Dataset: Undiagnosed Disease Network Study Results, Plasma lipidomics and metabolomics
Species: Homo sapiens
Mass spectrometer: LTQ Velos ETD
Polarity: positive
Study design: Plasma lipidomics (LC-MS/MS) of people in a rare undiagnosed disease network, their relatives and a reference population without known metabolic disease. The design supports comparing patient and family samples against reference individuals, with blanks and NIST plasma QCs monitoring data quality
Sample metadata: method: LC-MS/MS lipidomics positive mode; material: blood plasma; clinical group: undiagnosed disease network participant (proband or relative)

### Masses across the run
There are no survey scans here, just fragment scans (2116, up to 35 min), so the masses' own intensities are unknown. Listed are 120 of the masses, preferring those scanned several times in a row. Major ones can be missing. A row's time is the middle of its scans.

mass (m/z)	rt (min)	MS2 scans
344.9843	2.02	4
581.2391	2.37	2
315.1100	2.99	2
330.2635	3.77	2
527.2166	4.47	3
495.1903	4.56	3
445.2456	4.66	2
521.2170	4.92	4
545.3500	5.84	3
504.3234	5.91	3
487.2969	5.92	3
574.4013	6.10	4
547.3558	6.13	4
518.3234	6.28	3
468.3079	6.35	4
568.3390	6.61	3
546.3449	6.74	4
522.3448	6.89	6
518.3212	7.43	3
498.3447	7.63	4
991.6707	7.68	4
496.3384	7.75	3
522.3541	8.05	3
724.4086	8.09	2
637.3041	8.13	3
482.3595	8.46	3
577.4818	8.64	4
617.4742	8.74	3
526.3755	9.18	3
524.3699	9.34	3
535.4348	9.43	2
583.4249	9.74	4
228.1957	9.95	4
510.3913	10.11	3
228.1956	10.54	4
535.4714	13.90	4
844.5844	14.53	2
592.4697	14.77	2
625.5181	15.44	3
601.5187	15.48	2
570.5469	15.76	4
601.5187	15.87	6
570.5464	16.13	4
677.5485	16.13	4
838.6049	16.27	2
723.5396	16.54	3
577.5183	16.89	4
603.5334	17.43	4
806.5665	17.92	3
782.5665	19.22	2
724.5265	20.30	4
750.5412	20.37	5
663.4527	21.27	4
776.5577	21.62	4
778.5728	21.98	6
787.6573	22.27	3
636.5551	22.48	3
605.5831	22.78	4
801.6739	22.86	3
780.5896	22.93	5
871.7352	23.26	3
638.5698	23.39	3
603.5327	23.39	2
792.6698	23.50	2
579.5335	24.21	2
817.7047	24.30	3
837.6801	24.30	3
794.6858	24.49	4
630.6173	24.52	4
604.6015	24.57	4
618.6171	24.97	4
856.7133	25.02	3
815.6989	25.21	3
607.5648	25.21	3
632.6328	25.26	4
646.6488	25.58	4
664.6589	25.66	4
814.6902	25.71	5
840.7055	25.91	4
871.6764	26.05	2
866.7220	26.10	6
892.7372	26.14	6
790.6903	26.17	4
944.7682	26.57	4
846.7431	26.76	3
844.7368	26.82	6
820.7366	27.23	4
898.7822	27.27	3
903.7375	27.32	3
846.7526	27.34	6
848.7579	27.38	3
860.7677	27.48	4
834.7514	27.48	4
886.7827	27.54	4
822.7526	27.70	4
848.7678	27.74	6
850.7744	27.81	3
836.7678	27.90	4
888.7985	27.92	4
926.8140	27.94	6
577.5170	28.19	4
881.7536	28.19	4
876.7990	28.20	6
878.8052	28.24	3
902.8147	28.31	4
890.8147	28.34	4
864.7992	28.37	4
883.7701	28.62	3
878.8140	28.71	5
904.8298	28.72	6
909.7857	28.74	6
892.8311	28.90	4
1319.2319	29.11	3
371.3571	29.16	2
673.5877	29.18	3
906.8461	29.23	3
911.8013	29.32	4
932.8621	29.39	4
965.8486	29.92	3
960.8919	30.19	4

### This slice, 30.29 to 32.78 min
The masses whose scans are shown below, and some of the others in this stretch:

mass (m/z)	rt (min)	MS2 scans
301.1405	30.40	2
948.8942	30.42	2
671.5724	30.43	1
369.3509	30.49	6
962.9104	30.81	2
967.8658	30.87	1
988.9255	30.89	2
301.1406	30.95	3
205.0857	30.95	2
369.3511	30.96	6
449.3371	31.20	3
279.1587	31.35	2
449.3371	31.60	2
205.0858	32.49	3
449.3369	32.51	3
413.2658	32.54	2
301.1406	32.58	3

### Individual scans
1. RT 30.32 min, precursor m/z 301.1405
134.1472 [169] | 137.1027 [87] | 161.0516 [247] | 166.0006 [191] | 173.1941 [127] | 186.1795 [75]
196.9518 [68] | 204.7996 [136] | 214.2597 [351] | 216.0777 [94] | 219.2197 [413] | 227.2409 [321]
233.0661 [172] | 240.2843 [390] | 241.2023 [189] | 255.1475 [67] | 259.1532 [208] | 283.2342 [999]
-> Tentative composition C16H22NaO4+. A better scan would help confirm this.

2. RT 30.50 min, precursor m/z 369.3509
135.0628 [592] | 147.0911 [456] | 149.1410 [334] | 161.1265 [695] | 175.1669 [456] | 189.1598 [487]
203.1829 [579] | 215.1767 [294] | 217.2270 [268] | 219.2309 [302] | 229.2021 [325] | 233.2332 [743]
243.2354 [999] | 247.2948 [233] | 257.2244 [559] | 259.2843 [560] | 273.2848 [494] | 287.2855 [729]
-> Tentative composition C27H45+. A better scan would help confirm this. Some main peaks are unassigned, so the spectrum may be mixed.

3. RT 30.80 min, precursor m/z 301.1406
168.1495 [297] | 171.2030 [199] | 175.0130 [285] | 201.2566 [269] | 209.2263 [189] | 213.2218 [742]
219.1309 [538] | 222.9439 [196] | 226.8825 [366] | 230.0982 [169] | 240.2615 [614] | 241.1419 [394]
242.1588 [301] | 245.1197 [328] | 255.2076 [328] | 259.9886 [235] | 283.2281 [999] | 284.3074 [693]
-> Tentative composition C16H22NaO4+.

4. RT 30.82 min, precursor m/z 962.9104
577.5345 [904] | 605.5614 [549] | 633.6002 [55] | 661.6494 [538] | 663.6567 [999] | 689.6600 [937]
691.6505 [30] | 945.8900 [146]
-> Tentative composition C61H120NO6+.

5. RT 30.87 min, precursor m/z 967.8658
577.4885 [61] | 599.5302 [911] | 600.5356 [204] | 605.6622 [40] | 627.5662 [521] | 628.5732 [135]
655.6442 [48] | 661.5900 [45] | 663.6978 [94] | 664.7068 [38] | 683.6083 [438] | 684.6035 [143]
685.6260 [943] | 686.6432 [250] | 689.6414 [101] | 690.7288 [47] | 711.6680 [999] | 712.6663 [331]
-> Tentative composition C61H116NaO6+. This ion alone may not settle the call.

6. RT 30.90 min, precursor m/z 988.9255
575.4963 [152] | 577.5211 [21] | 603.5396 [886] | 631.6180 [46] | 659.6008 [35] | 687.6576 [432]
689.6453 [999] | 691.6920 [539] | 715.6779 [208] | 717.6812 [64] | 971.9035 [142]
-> The ion is C63H122NO6+. A better scan would help confirm this.

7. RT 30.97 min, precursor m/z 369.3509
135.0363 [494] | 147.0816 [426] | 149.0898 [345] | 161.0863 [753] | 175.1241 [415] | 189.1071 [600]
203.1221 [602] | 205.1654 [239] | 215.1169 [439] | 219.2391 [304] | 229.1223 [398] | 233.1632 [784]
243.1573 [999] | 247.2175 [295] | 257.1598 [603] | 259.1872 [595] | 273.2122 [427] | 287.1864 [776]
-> The ion is C27H45+. A better scan would help confirm this. Some main peaks are unassigned, so the spectrum may be mixed.

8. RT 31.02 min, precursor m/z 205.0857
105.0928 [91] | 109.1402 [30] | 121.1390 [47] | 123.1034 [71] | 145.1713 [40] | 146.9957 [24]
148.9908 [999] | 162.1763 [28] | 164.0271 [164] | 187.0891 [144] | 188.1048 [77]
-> Tentative composition C12H13O3+. A better scan would help confirm this. Some main peaks are unassigned, so the spectrum may be mixed.

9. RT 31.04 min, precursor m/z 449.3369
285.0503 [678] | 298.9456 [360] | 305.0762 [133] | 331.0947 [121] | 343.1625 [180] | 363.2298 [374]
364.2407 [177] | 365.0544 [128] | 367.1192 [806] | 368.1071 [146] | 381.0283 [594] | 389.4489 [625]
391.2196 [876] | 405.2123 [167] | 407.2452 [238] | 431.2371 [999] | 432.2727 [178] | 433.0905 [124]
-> Tentative composition C26H45N2O4+. A better scan would help confirm this. Some main peaks are unassigned, so the spectrum may be mixed.

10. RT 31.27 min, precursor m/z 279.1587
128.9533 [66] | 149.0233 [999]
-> Ion C16H23O4+, likely [M+H]+ of C16H22O4; structure open. Likely class: Benzene and substituted derivatives.
Assigned peaks: 149.0233 C8H5O3+ (C8H18O lost)
Candidates for C16H22O4 [M+H]+, with the chance of each: 27% Dibutyl phthalate, CCCCOC(=O)c1ccccc1C(=O)OCCCC; 9% Diisobutyl phthalate, CC(C)COC(=O)c1ccccc1C(=O)OCC(C)C; 6% Octyl hydrogen phthalate, CCCCCCCCOC(=O)c1ccccc1C(=O)O; 58% none of these

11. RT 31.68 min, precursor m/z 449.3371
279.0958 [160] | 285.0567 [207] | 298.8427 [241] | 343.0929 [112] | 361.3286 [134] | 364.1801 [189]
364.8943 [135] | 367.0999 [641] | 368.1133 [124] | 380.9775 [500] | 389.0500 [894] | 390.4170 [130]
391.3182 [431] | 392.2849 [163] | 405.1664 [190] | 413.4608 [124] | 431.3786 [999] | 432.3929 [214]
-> Tentative composition C26H45N2O4+. A better scan would help confirm this. Some main peaks are unassigned, so the spectrum may be mixed.

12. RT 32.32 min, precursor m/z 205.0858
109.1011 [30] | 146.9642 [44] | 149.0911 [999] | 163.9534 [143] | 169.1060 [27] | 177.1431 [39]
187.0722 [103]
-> The ion is C12H13O3+. A better scan would help confirm this. Some main peaks are unassigned, so the spectrum may be mixed.

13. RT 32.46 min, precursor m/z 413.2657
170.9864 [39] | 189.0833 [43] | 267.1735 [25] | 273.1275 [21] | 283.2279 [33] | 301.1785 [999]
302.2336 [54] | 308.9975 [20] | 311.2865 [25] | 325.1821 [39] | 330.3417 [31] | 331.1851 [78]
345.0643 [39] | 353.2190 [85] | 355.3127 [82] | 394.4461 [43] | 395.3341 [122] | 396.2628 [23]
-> The ion is C24H38NaO4+. Likely class: Benzene and substituted derivatives. This ion alone may not settle the call.

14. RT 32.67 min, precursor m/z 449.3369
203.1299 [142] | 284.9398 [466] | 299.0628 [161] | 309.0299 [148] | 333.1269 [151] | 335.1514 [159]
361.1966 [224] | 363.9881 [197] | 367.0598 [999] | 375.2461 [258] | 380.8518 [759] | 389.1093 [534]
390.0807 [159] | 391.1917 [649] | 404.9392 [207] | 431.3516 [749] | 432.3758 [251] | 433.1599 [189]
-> Tentative composition C26H45N2O4+. A better scan would help confirm this. Some main peaks are unassigned, so the spectrum may be mixed.

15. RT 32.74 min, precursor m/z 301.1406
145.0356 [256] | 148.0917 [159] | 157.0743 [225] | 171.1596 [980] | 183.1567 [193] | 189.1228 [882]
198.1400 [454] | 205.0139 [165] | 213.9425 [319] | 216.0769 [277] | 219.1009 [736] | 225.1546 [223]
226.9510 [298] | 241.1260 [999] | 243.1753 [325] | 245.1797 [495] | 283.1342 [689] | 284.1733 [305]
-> Tentative composition C16H22NaO4+.

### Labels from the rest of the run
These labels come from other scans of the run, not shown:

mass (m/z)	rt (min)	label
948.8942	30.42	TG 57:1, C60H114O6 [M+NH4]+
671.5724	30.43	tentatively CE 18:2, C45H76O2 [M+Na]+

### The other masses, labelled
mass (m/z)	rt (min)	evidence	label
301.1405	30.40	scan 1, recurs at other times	tentatively C16H22NaO4+ (perhaps background, or a peak's tail)
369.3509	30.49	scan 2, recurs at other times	tentatively C27H45+ (the spectrum may be mixed) (perhaps background, or a peak's tail)
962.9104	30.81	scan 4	tentatively C61H120NO6+
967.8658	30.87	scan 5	tentatively C61H116NaO6+
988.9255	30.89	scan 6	probably C63H122NO6+
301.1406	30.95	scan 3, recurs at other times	tentatively C16H22NaO4+ (perhaps background, or a peak's tail)
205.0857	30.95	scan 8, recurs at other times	tentatively C12H13O3+ (the spectrum may be mixed) (perhaps background, or a peak's tail)
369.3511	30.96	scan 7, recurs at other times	probably C27H45+ (the spectrum may be mixed) (perhaps background, or a peak's tail)
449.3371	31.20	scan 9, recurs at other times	tentatively C26H45N2O4+ (the spectrum may be mixed) (perhaps background, or a peak's tail)
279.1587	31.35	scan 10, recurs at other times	probably C16H22O4 [M+H]+ (perhaps background, or a peak's tail)
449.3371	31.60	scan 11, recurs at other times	tentatively C26H45N2O4+ (the spectrum may be mixed) (perhaps background, or a peak's tail)
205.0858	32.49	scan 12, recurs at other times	probably C12H13O3+ (the spectrum may be mixed) (perhaps background, or a peak's tail)
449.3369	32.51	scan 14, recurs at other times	tentatively C26H45N2O4+ (the spectrum may be mixed) (perhaps background, or a peak's tail)
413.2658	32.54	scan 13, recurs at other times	probably C24H38NaO4+ (perhaps background, or a peak's tail)
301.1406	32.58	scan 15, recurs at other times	tentatively C16H22NaO4+ (perhaps background, or a peak's tail)